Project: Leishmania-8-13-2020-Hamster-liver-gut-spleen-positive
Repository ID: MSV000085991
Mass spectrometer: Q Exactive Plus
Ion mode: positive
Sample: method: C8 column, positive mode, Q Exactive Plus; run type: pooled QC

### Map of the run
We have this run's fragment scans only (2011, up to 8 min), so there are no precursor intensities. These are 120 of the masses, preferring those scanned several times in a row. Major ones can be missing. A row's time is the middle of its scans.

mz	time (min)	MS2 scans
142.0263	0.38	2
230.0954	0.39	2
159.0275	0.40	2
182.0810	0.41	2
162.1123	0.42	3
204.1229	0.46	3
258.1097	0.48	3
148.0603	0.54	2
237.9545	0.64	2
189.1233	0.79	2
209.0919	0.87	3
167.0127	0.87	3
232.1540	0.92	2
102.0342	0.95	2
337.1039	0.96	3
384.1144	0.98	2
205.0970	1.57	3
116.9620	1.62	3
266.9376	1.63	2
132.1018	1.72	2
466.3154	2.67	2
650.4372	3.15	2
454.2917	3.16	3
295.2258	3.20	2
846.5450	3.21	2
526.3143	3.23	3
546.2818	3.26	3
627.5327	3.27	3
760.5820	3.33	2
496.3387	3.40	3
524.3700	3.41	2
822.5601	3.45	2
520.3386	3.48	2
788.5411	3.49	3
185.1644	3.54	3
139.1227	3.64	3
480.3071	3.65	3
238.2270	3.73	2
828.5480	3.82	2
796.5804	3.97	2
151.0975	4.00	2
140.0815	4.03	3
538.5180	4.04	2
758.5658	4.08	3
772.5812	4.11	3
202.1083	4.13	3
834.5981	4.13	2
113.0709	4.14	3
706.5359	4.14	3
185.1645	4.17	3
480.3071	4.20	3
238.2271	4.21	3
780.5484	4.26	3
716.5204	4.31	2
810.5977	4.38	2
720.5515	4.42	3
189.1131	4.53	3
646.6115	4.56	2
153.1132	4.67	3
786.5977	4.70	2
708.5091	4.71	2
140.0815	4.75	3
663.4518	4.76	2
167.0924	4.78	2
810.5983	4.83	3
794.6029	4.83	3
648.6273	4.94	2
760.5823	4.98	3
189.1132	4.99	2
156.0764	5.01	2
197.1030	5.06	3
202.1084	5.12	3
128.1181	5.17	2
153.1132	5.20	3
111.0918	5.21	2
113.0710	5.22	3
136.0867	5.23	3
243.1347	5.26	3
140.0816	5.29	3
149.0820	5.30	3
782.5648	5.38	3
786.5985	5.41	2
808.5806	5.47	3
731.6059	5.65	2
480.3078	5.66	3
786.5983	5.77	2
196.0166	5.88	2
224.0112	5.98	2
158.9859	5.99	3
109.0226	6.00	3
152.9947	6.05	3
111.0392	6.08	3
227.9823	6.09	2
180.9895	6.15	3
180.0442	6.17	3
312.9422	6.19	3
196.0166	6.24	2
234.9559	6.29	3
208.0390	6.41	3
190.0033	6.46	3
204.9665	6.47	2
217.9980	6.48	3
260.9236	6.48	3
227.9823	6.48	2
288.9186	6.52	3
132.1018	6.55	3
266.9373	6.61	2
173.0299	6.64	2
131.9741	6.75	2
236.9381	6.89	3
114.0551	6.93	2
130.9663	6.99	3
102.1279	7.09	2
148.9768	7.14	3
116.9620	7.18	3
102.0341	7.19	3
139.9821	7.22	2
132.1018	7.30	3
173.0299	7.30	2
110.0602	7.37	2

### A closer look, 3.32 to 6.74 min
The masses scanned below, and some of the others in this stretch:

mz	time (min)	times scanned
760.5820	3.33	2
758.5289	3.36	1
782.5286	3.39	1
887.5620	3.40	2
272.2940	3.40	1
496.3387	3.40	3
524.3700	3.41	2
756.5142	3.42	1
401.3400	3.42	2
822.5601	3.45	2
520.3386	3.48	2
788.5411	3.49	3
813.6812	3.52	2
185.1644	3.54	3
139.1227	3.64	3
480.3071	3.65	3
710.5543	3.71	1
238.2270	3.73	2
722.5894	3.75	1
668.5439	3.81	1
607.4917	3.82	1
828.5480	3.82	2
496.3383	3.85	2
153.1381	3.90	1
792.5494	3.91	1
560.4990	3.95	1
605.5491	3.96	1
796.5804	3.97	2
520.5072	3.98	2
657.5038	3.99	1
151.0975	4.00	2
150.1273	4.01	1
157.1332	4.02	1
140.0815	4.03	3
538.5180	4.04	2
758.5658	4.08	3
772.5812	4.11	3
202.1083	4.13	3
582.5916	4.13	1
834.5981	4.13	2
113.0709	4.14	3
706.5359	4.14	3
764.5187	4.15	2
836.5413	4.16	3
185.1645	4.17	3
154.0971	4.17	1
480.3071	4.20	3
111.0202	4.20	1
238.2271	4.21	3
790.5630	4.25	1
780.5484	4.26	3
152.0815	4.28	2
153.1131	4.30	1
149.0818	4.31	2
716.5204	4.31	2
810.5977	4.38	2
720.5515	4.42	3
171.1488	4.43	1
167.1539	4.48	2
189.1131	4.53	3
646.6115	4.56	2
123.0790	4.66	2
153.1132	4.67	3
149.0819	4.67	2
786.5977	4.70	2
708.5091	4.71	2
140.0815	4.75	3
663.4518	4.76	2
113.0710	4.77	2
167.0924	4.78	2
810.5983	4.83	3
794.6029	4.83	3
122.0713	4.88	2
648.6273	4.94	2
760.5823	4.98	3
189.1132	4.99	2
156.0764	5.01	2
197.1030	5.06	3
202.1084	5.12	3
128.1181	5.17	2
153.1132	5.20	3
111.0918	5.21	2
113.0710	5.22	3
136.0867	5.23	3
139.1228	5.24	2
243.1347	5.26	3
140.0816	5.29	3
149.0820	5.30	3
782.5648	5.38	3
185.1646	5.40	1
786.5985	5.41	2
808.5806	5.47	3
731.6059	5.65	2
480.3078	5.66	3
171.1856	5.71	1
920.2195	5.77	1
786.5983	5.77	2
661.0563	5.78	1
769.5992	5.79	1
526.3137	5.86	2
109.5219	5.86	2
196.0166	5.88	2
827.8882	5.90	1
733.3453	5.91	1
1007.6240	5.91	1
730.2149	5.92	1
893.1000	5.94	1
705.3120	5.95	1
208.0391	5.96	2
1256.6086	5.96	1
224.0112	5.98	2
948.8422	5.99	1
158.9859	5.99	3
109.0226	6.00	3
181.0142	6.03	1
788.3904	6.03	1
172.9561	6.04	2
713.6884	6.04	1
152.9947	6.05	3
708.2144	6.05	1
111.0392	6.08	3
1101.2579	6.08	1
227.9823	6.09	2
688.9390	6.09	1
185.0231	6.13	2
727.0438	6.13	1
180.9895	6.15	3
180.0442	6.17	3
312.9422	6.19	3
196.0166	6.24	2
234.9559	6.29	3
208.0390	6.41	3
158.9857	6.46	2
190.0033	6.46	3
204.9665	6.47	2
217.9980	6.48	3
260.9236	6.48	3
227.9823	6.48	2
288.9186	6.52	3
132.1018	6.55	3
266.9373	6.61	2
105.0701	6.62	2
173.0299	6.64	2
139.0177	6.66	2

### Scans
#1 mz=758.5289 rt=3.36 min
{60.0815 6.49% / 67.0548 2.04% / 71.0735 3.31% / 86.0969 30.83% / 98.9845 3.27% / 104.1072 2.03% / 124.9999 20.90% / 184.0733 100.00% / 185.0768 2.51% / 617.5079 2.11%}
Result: Best ion formula, uncertain: C41H77NO9P+.
Assigned peaks: 60.0815 C3H10N+; 86.0969 C5H12N+; 124.9999 C2H6O4P+; 184.0733 C5H15NO4P+

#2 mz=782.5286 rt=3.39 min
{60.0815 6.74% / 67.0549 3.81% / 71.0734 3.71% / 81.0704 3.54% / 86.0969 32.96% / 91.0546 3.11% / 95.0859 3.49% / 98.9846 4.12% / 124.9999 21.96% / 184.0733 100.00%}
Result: Best ion formula, uncertain: C43H77NO9P+.
Assigned peaks: 60.0815 C3H10N+; 86.0969 C5H12N+; 98.9846 H4O4P+; 124.9999 C2H6O4P+; 184.0733 C5H15NO4P+

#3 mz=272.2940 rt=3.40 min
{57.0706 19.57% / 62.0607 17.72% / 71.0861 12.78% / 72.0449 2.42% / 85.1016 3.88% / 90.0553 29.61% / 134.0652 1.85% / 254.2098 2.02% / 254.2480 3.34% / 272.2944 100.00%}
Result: Best ion formula, uncertain: C17H38NO+.
Assigned peaks: 57.0706 C4H9+; 62.0607 C2H8NO+; 71.0861 C5H11+; 85.1016 C6H13+ (loss of C11H25NO); 272.2944 precursor
Ranked candidates for C17H37NO [M+H]+: CCCCCCCCCCCCCC(C)NCCO (in silico): 0.11; none of these: 0.89

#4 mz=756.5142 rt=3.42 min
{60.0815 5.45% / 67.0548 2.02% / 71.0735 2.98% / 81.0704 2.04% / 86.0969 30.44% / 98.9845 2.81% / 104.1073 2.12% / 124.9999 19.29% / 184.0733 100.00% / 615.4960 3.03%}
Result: The ion is C41H75NO9P+. Another ion of the same compound would help confirm this.
Assigned peaks: 60.0815 C3H10N+; 86.0969 C5H12N+; 124.9999 C2H6O4P+; 184.0733 C5H15NO4P+

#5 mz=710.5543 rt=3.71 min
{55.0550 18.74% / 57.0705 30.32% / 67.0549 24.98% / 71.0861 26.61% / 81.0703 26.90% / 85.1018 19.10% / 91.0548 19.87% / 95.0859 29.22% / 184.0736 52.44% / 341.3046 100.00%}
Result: Low-mass fragments fit 95.0859 C7H11+, 91.0548 C7H7+, 85.1018 C6H13+, 81.0703 C6H9+, 71.0861 C5H11+, 67.0549 C5H7+, 57.0705 C4H9+, 55.0550 C4H7+. Commonly read as 91.0548 (benzyl or tropylium), though other structures fit.

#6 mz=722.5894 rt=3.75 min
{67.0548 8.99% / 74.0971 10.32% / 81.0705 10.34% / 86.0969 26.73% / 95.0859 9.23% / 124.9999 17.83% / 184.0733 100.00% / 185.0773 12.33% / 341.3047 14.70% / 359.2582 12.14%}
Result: Low-mass fragments fit 95.0859 C7H11+, 86.0969 C5H12N+, 81.0705 C6H9+, 74.0971 C4H12N+, 67.0548 C5H7+. Ranked ion formulas (unconfirmed): C41H81NNaO7+ 0.11.

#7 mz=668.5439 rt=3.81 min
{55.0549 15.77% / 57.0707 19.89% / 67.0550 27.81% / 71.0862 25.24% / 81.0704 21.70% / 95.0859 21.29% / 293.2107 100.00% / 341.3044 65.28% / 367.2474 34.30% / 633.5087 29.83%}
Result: Best ion formula, uncertain: C39H74NO7+.
Assigned peaks: 55.0549 C4H7+; 57.0707 C4H9+; 67.0550 C5H7+; 71.0862 C5H11+; 81.0704 C6H9+; 95.0859 C7H11+; 293.2107 C18H29O3+; 341.3044 C21H41O3+; 367.2474 C21H35O5+; 633.5087 C39H69O6+ (loss of H2O + NH3)

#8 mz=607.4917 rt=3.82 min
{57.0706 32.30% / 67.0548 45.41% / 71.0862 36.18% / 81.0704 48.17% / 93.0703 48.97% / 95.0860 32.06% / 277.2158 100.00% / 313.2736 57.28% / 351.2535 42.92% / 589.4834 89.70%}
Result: Best ion formula, uncertain: C37H67O6+.
Assigned peaks: 57.0706 C4H9+; 67.0548 C5H7+; 71.0862 C5H11+; 81.0704 C6H9+; 93.0703 C7H9+; 95.0860 C7H11+; 277.2158 C18H29O2+; 313.2736 C19H37O3+; 351.2535 C21H35O4+; 589.4834 C37H65O5+ (loss of H2O)

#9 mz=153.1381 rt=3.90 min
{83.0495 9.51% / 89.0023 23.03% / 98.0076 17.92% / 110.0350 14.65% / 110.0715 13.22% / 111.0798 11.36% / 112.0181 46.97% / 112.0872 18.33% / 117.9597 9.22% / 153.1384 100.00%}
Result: Best ion formula, uncertain: C9H17N2+. Another ion of the same compound would help confirm this.

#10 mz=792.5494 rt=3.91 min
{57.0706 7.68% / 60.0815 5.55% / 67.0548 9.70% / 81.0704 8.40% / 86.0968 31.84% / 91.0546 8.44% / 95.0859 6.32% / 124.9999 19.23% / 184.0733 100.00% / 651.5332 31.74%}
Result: Best ion formula, uncertain: C45H79NO8P+. Class: Glycerophospholipids.
Assigned peaks: 57.0706 C4H9+; 60.0815 C3H10N+; 67.0548 C5H7+; 81.0704 C6H9+; 86.0968 C5H12N+; 91.0546 C7H7+; 95.0859 C7H11+; 124.9999 C2H6O4P+; 184.0733 C5H15NO4P+

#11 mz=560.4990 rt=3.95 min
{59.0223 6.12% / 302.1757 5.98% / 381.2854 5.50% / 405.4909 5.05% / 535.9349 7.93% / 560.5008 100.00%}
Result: The ion is C34H67NNaO3+. Another ion of the same compound would help confirm this.

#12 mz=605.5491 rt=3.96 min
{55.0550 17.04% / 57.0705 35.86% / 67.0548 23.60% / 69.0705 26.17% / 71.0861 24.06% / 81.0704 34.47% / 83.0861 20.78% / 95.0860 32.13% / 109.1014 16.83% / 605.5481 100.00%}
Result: Ranked ion formulas (unconfirmed): C39H73O4+ 0.89. Assuming C39H73O4+: assigned ions: 109.1014 C8H13+, 95.0860 C7H11+, 83.0861 C6H11+, 81.0704 C6H9+, 71.0861 C5H11+, 69.0705 C5H9+, 67.0548 C5H7+, 57.0705 C4H9+, 55.0550 C4H7+.

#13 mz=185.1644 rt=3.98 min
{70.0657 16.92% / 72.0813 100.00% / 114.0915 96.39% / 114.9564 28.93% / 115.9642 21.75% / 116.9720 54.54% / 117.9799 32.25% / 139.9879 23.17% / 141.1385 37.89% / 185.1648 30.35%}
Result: Best ion formula, uncertain: C10H21N2O+.
Assigned peaks: 70.0657 C4H8N+ (loss of C6H13NO); 72.0813 C4H10N+ (loss of C6H11NO); 114.0915 C6H12NO+ (loss of C4H9N); 141.1385 C8H17N2+ (loss of C2H4O); 185.1648 precursor

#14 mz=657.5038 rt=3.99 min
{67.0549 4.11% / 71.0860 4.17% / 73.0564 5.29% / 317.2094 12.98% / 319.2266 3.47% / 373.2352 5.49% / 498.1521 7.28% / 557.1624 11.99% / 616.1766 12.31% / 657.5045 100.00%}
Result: Best ion formula, uncertain: C39H70NaO6+. Another ion of the same compound would help confirm this.

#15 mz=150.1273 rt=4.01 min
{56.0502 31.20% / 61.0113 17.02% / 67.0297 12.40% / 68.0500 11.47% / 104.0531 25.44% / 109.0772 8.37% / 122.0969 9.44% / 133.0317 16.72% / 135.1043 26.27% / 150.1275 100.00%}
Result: The ion is C10H16N+.

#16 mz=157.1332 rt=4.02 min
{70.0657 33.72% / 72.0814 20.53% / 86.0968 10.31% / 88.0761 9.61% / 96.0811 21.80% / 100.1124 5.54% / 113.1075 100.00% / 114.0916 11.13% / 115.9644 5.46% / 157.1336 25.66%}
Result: Ion C8H17N2O+, likely [M+H]+ of C8H16N2O; structure open.
Assigned peaks: 70.0657 C4H8N+ (loss of C4H9NO); 72.0814 C4H10N+ (loss of C4H7NO); 86.0968 C5H12N+ (loss of C3H5NO); 88.0761 C4H10NO+ (loss of C4H7N); 96.0811 C6H10N+ (loss of C2H7NO); 100.1124 C6H14N+ (loss of C2H3NO); 113.1075 C6H13N2+ (loss of C2H4O); 114.0916 C6H12NO+ (loss of C2H5N); 157.1336 precursor

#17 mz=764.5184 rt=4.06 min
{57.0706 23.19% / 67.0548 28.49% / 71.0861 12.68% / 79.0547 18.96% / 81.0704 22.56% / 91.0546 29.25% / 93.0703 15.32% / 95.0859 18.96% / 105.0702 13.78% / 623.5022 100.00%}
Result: The ion is C43H75NO8P+. Class: Glycerophospholipids.
Assigned peaks: 57.0706 C4H9+; 67.0548 C5H7+; 71.0861 C5H11+; 79.0547 C6H7+; 81.0704 C6H9+; 91.0546 C7H7+; 93.0703 C7H9+; 95.0859 C7H11+; 105.0702 C8H9+

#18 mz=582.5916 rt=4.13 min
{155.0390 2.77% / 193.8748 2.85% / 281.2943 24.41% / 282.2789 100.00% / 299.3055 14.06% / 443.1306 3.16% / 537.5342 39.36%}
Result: [M+NH4]+ of C36H72N2O2; a weak lead is N-[2-(hexadecanoylamino)ethyl]octadecanamide, CCCCCCCCCCCCCCCCCC(=O)NCCNC(=O)CCCCCCCCCCCCCCC or something close to it.
Assigned peaks: 282.2789 C18H36NO+; 299.3055 C18H39N2O+

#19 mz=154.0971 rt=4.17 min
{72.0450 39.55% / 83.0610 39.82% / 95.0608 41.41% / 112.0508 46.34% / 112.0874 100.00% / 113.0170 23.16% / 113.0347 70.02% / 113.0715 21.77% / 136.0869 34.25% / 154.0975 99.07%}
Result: Tentatively N-Acetylhistamine, CC(=O)NCCc1c[nH]cn1 (C7H11N3O, [M+H]+).
Assigned peaks: 72.0450 C3H6NO+ (loss of C4H6N2); 83.0610 C4H7N2+ (loss of C3H5NO); 95.0608 C5H7N2+ (loss of C2H5NO); 112.0508 C4H6N3O+ (loss of C3H6); 112.0874 C5H10N3+ (loss of C2H2O); 113.0715 C5H9N2O+ (loss of C2H3N); 136.0869 C7H10N3+ (loss of H2O); 154.0975 precursor
Ranked candidates for C7H11N3O [M+H]+: N-Acetylhistamine, CC(=O)NCCc1c[nH]cn1: 0.61; none of these: 0.39

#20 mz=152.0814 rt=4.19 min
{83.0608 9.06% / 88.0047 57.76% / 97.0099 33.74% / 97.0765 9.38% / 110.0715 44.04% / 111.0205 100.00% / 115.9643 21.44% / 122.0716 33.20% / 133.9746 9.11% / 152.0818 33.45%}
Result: Best ion formula, uncertain: C7H10N3O+. The call may need more than this one scan.

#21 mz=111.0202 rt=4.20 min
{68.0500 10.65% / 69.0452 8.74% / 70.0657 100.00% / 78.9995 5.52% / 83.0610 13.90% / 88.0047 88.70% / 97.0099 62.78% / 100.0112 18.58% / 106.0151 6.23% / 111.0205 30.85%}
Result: Unknown.

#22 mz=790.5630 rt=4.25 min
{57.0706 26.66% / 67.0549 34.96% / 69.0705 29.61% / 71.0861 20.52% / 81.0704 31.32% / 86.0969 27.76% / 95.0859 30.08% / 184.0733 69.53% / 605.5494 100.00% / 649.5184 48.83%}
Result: Low-mass fragments fit 95.0859 C7H11+, 86.0969 C5H12N+, 81.0704 C6H9+, 71.0861 C5H11+, 69.0705 C5H9+, 67.0549 C5H7+, 57.0706 C4H9+.

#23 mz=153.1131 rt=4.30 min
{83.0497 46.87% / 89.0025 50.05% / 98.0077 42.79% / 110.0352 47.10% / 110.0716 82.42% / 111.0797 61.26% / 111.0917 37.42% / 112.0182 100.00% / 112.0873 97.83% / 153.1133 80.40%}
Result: The ion is C7H13N4+.
Assigned peaks: 110.0716 C5H8N3+ (loss of C2H5N); 111.0917 C6H11N2+ (loss of CH2N2); 112.0873 C5H10N3+ (loss of C2H3N); 153.1133 precursor

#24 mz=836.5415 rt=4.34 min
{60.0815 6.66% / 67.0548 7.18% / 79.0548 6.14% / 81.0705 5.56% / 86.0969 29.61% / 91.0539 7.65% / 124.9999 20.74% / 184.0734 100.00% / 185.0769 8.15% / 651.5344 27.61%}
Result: Ion C46H79NO10P+, likely [M+H]+ of C46H78NO10P; structure open. Class: Glycerophospholipids. A better scan would help confirm this.
Assigned peaks: 60.0815 C3H10N+; 67.0548 C5H7+; 79.0548 C6H7+; 81.0705 C6H9+; 86.0969 C5H12N+; 91.0539 C7H7+; 124.9999 C2H6O4P+; 184.0734 C5H15NO4P+

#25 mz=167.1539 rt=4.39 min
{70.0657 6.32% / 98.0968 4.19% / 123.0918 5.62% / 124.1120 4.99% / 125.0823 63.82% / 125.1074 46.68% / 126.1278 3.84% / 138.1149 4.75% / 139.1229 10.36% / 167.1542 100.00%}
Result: Best ion formula, uncertain: C10H19N2+.

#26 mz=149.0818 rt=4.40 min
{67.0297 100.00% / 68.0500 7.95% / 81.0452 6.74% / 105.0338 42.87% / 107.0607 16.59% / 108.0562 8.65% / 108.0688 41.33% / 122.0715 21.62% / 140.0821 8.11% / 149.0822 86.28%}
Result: Ion C7H9N4+, likely [M+H]+ of C7H8N4; structure open.
Assigned peaks: 67.0297 C3H3N2+ (loss of C4H6N2); 68.0500 C4H6N+ (loss of C3H3N3); 81.0452 C4H5N2+ (loss of C3H4N2); 107.0607 C6H7N2+ (loss of CH2N2); 108.0562 C5H6N3+ (loss of C2H3N); 108.0688 C6H8N2+•; 122.0715 C6H8N3+ (loss of HCN); 149.0822 precursor
Ranked candidates for C7H8N4 [M+H]+: (4,6-Dimethylpyrimidin-2-yl)cyanamide, Cc1cc(C)nc(NC#N)n1: 0.18; (2,6-dimethylpyrimidin-4-yl)cyanamide, Cc1cc(NC#N)nc(C)n1: 0.10; 5,7-dimethyl-[1,2,4]triazolo[1,5-a]pyrimidine, Cc1cc(C)n2ncnc2n1: 0.06; none of these: 0.66

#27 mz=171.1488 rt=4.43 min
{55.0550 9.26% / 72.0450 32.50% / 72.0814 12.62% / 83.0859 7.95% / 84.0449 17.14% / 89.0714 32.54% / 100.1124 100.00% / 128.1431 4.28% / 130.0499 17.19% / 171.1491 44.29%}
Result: Ion C9H19N2O+, likely [M+H]+ of C9H18N2O; structure open.
Assigned peaks: 55.0550 C4H7+ (loss of C5H12N2O); 72.0450 C3H6NO+ (loss of C6H13N); 72.0814 C4H10N+ (loss of C5H9NO); 83.0859 C6H11+ (loss of C3H8N2O); 84.0449 C4H6NO+ (loss of C5H13N); 89.0714 C3H9N2O+ (loss of C6H10); 100.1124 C6H14N+ (loss of C3H5NO); 128.1431 C8H18N+ (loss of HNCO); 171.1491 precursor

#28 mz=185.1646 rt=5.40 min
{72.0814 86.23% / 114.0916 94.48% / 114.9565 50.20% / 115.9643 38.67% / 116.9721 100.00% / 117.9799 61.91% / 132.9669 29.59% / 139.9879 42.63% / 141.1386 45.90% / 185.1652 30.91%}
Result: Best ion formula, uncertain: C10H21N2O+. Much of the strong signal is not assigned to this ion.

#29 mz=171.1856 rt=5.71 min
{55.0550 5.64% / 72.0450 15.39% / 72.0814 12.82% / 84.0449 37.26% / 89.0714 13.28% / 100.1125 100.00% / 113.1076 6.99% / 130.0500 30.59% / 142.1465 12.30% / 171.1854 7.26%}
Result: Ion C10H23N2+, likely [M+H]+ of C10H22N2; structure open.
Assigned peaks: 55.0550 C4H7+ (loss of C6H16N2); 72.0814 C4H10N+ (loss of C6H13N); 100.1125 C6H14N+ (loss of C4H9N); 113.1076 C6H13N2+ (loss of C4H10); 171.1854 precursor

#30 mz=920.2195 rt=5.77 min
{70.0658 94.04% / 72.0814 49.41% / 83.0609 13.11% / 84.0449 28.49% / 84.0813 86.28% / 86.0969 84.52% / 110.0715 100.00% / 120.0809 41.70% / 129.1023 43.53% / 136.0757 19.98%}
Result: Low-mass fragments fit 120.0809 C8H10N+, 110.0715 C5H8N3+, 86.0969 C5H12N+, 84.0813 C5H10N+, 84.0449 C4H6NO+, 83.0609 C4H7N2+, 72.0814 C4H10N+, 70.0658 C4H8N+. Commonly read as 120.0809 (phenylalanine immonium), 110.0715 (histidine immonium), 84.0813 (lysine or pipecolate immonium), though other structures fit.

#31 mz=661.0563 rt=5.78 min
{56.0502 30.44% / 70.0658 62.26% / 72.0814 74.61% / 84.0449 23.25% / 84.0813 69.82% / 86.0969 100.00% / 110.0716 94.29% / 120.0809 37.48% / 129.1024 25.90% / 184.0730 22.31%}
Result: Low-mass fragments fit 129.1024 C6H13N2O+, 120.0809 C8H10N+, 110.0716 C5H8N3+, 86.0969 C5H12N+, 84.0813 C5H10N+, 84.0449 C4H6NO+, 72.0814 C4H10N+, 70.0658 C4H8N+, 56.0502 C3H6N+. Commonly read as 120.0809 (phenylalanine immonium), 110.0716 (histidine immonium), 84.0813 (lysine or pipecolate immonium), though other structures fit.

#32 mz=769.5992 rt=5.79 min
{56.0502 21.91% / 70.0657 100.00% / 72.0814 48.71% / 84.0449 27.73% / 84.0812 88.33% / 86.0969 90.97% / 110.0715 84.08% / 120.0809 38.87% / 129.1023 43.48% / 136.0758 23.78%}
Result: Low-mass fragments fit 136.0758 C8H10NO+, 120.0809 C8H10N+, 110.0715 C5H8N3+, 86.0969 C5H12N+, 84.0812 C5H10N+, 84.0449 C4H6NO+, 72.0814 C4H10N+, 70.0657 C4H8N+, 56.0502 C3H6N+. Commonly read as 136.0758 (tyrosine immonium), 120.0809 (phenylalanine immonium), 110.0715 (histidine immonium), though other structures fit.

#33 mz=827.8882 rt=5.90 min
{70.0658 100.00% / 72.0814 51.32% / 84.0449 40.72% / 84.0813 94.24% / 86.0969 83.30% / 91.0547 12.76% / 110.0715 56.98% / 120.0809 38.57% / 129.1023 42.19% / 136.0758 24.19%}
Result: Low-mass fragments fit 136.0758 C8H10NO+, 120.0809 C8H10N+, 110.0715 C5H8N3+, 91.0547 C7H7+, 86.0969 C5H12N+, 84.0813 C5H10N+, 84.0449 C4H6NO+, 72.0814 C4H10N+, 70.0658 C4H8N+. Commonly read as 136.0758 (tyrosine immonium), 120.0809 (phenylalanine immonium), 110.0715 (histidine immonium), though other structures fit.

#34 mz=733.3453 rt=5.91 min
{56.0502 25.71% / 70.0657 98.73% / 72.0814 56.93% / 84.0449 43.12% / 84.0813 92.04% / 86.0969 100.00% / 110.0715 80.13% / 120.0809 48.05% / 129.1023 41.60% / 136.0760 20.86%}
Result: Low-mass fragments fit 136.0760 C8H10NO+, 129.1023 C6H13N2O+, 120.0809 C8H10N+, 110.0715 C5H8N3+, 86.0969 C5H12N+, 84.0813 C5H10N+, 84.0449 C4H6NO+, 72.0814 C4H10N+, 70.0657 C4H8N+, 56.0502 C3H6N+. Commonly read as 136.0760 (tyrosine immonium), 120.0809 (phenylalanine immonium), 110.0715 (histidine immonium), though other structures fit.

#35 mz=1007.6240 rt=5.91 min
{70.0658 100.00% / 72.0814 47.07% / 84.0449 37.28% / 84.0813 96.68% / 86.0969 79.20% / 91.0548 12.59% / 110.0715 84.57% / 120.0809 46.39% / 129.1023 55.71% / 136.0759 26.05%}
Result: Low-mass fragments fit 136.0759 C8H10NO+, 129.1023 C6H13N2O+, 120.0809 C8H10N+, 110.0715 C5H8N3+, 91.0548 C7H7+, 86.0969 C5H12N+, 84.0813 C5H10N+, 84.0449 C4H6NO+, 72.0814 C4H10N+, 70.0658 C4H8N+. Commonly read as 136.0759 (tyrosine immonium), 120.0809 (phenylalanine immonium), 110.0715 (histidine immonium), though other structures fit.

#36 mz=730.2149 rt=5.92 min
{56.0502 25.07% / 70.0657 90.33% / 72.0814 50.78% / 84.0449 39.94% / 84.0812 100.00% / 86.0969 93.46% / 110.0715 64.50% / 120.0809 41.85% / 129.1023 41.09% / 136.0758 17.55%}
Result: Low-mass fragments fit 120.0809 C8H10N+, 110.0715 C5H8N3+, 86.0969 C5H12N+, 84.0812 C5H10N+, 84.0449 C4H6NO+, 72.0814 C4H10N+, 70.0657 C4H8N+, 56.0502 C3H6N+. Commonly read as 120.0809 (phenylalanine immonium), 110.0715 (histidine immonium), 84.0812 (lysine or pipecolate immonium), though other structures fit.

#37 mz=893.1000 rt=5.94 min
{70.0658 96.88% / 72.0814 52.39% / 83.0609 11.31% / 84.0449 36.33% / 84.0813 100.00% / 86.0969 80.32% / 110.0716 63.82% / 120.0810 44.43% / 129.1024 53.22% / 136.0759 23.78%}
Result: Low-mass fragments fit 136.0759 C8H10NO+, 129.1024 C6H13N2O+, 120.0810 C8H10N+, 110.0716 C5H8N3+, 86.0969 C5H12N+, 84.0813 C5H10N+, 84.0449 C4H6NO+, 83.0609 C4H7N2+, 72.0814 C4H10N+, 70.0658 C4H8N+. Commonly read as 136.0759 (tyrosine immonium), 120.0810 (phenylalanine immonium), 110.0716 (histidine immonium), though other structures fit.

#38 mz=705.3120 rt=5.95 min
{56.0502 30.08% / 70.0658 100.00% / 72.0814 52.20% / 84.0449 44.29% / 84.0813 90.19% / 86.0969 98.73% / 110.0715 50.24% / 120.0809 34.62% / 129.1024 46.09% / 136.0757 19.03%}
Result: Low-mass fragments fit 129.1024 C6H13N2O+, 120.0809 C8H10N+, 110.0715 C5H8N3+, 86.0969 C5H12N+, 84.0813 C5H10N+, 84.0449 C4H6NO+, 72.0814 C4H10N+, 70.0658 C4H8N+, 56.0502 C3H6N+. Commonly read as 120.0809 (phenylalanine immonium), 110.0715 (histidine immonium), 84.0813 (lysine or pipecolate immonium), though other structures fit. Ranked ion formulas (unconfirmed): C38H49N4O5S2+ 0.35.

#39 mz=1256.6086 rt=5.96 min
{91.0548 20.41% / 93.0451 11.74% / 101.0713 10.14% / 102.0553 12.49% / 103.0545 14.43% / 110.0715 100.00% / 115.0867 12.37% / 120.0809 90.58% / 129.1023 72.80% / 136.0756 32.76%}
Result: Low-mass fragments fit 120.0809 C8H10N+, 115.0867 C5H11N2O+, 110.0715 C5H8N3+, 103.0545 C8H7+, 102.0553 C4H8NO2+, 101.0713 C4H9N2O+, 93.0451 C5H5N2+, 91.0548 C7H7+. Commonly read as 120.0809 (phenylalanine immonium), 110.0715 (histidine immonium), 91.0548 (benzyl or tropylium), though other structures fit.

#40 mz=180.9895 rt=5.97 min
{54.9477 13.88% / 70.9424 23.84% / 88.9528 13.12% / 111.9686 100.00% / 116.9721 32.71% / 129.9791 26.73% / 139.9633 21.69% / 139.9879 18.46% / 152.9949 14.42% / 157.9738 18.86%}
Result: Reads as inorganic or metal-containing ion.

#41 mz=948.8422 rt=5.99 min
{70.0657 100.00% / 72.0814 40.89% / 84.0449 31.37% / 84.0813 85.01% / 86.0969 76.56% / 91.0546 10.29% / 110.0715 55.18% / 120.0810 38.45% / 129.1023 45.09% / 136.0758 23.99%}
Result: Low-mass fragments fit 120.0810 C8H10N+, 110.0715 C5H8N3+, 91.0546 C7H7+, 86.0969 C5H12N+, 84.0813 C5H10N+, 84.0449 C4H6NO+, 72.0814 C4H10N+, 70.0657 C4H8N+. Commonly read as 120.0810 (phenylalanine immonium), 110.0715 (histidine immonium), 86.0969 (leucine or isoleucine immonium), though other structures fit.

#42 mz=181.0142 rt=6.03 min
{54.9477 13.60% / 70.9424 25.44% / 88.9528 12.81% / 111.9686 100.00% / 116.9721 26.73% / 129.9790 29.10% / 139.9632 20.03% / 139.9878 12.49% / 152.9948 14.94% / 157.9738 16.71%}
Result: Reads as inorganic or metal-containing ion.

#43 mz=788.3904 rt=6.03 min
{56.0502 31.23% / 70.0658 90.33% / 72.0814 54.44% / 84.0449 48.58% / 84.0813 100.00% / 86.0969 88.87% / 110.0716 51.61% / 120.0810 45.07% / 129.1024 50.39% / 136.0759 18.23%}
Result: Low-mass fragments fit 136.0759 C8H10NO+, 129.1024 C6H13N2O+, 120.0810 C8H10N+, 110.0716 C5H8N3+, 86.0969 C5H12N+, 84.0813 C5H10N+, 84.0449 C4H6NO+, 72.0814 C4H10N+, 70.0658 C4H8N+, 56.0502 C3H6N+. Commonly read as 136.0759 (tyrosine immonium), 120.0810 (phenylalanine immonium), 110.0716 (histidine immonium), though other structures fit.

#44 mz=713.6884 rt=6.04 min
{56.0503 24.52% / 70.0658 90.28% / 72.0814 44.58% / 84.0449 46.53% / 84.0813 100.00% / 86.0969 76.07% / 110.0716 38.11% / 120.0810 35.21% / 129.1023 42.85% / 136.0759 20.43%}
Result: Low-mass fragments fit 136.0759 C8H10NO+, 129.1023 C6H13N2O+, 120.0810 C8H10N+, 110.0716 C5H8N3+, 86.0969 C5H12N+, 84.0813 C5H10N+, 84.0449 C4H6NO+, 72.0814 C4H10N+, 70.0658 C4H8N+, 56.0503 C3H6N+. Commonly read as 136.0759 (tyrosine immonium), 120.0810 (phenylalanine immonium), 110.0716 (histidine immonium), though other structures fit. Ranked ion formulas (unconfirmed): C47H89N2O2+ 0.24.

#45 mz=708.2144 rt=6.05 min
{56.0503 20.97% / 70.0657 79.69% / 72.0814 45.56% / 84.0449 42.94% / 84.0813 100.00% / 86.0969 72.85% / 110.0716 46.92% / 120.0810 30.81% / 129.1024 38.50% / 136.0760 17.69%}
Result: Low-mass fragments fit 136.0760 C8H10NO+, 129.1024 C6H13N2O+, 120.0810 C8H10N+, 110.0716 C5H8N3+, 86.0969 C5H12N+, 84.0813 C5H10N+, 84.0449 C4H6NO+, 72.0814 C4H10N+, 70.0657 C4H8N+, 56.0503 C3H6N+. Commonly read as 136.0760 (tyrosine immonium), 120.0810 (phenylalanine immonium), 110.0716 (histidine immonium), though other structures fit.

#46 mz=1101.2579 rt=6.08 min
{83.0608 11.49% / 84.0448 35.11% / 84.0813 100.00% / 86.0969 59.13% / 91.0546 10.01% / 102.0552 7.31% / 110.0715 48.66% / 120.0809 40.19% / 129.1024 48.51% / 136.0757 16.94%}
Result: Low-mass fragments fit 129.1024 C6H13N2O+, 120.0809 C8H10N+, 110.0715 C5H8N3+, 102.0552 C4H8NO2+, 91.0546 C7H7+, 86.0969 C5H12N+, 84.0813 C5H10N+, 84.0448 C4H6NO+, 83.0608 C4H7N2+. Commonly read as 120.0809 (phenylalanine immonium), 110.0715 (histidine immonium), 86.0969 (leucine or isoleucine immonium), though other structures fit.

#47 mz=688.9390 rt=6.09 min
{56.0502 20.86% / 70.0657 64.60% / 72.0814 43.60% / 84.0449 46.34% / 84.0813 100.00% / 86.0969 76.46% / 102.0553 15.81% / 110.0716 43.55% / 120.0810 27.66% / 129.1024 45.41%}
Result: Low-mass fragments fit 129.1024 C6H13N2O+, 120.0810 C8H10N+, 110.0716 C5H8N3+, 102.0553 C4H8NO2+, 86.0969 C5H12N+, 84.0813 C5H10N+, 84.0449 C4H6NO+, 72.0814 C4H10N+, 70.0657 C4H8N+, 56.0502 C3H6N+. Commonly read as 120.0810 (phenylalanine immonium), 110.0716 (histidine immonium), 86.0969 (leucine or isoleucine immonium), though other structures fit.

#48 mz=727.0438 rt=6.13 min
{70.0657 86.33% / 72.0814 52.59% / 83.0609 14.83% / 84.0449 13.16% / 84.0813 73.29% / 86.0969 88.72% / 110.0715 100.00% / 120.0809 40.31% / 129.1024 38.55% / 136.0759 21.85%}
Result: Low-mass fragments fit 136.0759 C8H10NO+, 129.1024 C6H13N2O+, 120.0809 C8H10N+, 110.0715 C5H8N3+, 86.0969 C5H12N+, 84.0813 C5H10N+, 84.0449 C4H6NO+, 83.0609 C4H7N2+, 72.0814 C4H10N+, 70.0657 C4H8N+. Commonly read as 136.0759 (tyrosine immonium), 120.0809 (phenylalanine immonium), 110.0715 (histidine immonium), though other structures fit.

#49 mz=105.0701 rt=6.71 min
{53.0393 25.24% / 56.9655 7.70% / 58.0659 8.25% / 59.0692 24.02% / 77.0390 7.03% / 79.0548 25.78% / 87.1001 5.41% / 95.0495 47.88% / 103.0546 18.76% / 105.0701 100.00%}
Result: The ion is C8H9+.

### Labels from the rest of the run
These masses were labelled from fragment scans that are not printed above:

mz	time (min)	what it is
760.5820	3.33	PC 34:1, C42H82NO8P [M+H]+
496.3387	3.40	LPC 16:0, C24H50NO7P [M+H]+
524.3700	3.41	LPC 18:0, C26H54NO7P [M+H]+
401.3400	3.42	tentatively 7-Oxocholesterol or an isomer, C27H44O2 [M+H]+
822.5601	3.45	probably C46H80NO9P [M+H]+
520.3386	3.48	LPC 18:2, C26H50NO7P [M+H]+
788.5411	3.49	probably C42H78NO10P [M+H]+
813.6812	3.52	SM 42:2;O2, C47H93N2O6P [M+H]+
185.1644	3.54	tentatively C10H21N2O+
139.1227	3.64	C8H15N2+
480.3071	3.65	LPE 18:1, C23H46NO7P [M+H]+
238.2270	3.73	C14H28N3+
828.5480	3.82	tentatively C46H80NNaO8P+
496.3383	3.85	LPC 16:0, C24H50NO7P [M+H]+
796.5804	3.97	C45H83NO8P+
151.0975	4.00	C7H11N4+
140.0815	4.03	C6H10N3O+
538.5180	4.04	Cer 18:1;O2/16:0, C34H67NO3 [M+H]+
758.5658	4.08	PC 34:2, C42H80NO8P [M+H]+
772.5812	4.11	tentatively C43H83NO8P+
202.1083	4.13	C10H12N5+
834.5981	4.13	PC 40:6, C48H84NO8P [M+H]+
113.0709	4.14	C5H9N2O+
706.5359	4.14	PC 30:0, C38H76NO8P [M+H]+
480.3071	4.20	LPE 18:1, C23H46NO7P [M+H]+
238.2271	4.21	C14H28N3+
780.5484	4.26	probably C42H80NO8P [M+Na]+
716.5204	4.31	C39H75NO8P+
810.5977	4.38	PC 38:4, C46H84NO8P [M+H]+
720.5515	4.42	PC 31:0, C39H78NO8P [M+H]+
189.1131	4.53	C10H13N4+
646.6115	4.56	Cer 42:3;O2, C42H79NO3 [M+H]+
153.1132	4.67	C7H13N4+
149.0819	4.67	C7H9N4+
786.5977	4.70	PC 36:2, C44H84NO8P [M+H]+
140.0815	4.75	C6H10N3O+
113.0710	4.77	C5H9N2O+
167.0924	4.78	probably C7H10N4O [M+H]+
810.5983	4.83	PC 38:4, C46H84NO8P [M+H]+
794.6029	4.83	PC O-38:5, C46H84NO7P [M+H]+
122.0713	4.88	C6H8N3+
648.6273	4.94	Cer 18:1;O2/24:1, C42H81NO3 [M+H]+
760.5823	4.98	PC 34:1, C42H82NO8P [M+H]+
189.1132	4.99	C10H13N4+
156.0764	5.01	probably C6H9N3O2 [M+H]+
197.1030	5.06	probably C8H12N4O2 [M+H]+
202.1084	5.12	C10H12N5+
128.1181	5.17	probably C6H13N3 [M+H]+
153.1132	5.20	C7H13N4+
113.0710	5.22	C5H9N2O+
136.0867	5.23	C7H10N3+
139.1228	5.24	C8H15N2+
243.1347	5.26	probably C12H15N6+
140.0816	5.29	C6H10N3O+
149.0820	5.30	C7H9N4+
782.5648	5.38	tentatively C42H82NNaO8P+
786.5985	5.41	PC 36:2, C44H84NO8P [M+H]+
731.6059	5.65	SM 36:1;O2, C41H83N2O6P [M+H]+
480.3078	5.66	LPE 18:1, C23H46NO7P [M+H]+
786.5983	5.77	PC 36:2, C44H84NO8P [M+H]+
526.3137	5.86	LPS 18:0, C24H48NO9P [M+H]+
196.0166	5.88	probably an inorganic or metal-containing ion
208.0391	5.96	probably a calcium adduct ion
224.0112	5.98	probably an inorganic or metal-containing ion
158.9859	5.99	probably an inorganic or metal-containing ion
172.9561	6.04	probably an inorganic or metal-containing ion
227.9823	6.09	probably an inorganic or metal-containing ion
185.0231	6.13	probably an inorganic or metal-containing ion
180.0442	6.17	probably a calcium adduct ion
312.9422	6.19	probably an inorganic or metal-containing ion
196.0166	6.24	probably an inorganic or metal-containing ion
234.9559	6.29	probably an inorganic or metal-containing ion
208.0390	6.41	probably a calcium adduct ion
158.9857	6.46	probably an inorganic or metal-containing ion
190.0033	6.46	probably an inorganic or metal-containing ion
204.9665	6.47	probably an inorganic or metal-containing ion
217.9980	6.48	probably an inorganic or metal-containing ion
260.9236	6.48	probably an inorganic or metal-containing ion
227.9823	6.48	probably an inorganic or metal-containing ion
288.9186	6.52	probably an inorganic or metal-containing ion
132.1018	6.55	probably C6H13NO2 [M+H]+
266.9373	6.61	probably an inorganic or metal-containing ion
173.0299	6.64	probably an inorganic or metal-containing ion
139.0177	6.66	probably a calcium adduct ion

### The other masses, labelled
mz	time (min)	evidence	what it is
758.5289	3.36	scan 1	tentatively C41H77NO9P+
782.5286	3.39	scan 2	tentatively C43H77NO9P+
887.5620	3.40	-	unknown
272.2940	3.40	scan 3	tentatively C17H38NO+
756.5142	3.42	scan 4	probably C41H75NO9P+
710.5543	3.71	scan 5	unknown
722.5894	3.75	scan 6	unknown
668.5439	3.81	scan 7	tentatively C39H74NO7+
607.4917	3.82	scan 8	tentatively C37H67O6+
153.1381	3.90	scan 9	tentatively C9H17N2+
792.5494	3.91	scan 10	tentatively C45H79NO8P+
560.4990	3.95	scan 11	probably C34H67NNaO3+
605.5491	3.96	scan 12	unknown
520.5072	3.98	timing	probably [M+H-H2O]+ of the molecule that gives 538.5180 (Cer 18:1;O2/16:0)
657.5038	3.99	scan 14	tentatively C39H70NaO6+
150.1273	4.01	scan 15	probably C10H16N+
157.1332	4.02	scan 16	probably C8H16N2O [M+H]+
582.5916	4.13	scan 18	tentatively N-[2-(hexadecanoylamino)ethyl]octadecanamide or an isomer, C36H72N2O2 [M+NH4]+, usually a lab contaminant
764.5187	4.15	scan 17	C43H75NO8P+
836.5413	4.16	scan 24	probably C46H78NO10P [M+H]+
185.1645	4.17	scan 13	tentatively C10H21N2O+
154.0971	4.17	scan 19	tentatively N-Acetylhistamine, C7H11N3O [M+H]+
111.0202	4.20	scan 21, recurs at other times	unknown (perhaps background, or a peak's tail)
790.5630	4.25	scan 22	unknown
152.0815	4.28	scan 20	tentatively C7H10N3O+
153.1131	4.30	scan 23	C7H13N4+
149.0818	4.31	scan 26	probably C7H8N4 [M+H]+
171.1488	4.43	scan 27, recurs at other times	probably C9H18N2O [M+H]+ (perhaps background, or a peak's tail)
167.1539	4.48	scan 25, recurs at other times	tentatively C10H19N2+ (perhaps background, or a peak's tail)
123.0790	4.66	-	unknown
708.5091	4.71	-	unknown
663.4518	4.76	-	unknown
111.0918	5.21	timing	probably [M+H-NH3]+ of the molecule that gives 128.1181 (C6H13N3)
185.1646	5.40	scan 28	tentatively C10H21N2O+ (the spectrum may be mixed)
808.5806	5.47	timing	probably [M+Na]+ of the molecule that gives 786.5985 (PC 36:2)
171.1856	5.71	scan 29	probably C10H22N2 [M+H]+
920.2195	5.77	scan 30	unknown
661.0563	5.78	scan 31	unknown
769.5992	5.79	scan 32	unknown
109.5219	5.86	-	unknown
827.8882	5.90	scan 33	unknown
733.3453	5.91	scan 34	unknown
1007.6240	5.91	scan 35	unknown
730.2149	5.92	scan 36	unknown
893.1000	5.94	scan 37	unknown
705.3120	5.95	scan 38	unknown
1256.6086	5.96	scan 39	unknown
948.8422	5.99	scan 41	unknown
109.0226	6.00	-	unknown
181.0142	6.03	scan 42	probably an inorganic or metal-containing ion
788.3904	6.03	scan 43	unknown
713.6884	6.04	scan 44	unknown
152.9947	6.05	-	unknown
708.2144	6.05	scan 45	unknown
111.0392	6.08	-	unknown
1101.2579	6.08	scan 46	unknown
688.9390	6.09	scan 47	unknown
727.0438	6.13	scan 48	unknown
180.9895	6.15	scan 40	probably an inorganic or metal-containing ion
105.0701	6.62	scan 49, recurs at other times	probably C8H9+ (perhaps background, or a peak's tail)

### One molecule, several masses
- At 4.04 min, 2 masses probably come from one molecule, Cer 18:1;O2/16:0 (C34H67NO3): 538.5180 [M+H]+ and 520.5072 [M+H-H2O]+.
- At 5.17 min, 2 masses probably come from one molecule, C6H13N3: 128.1181 [M+H]+ and 111.0918 [M+H-NH3]+.
- At 5.41 min, 2 masses probably come from one molecule, PC 36:2 (C44H84NO8P): 786.5985 [M+H]+ and 808.5806 [M+Na]+.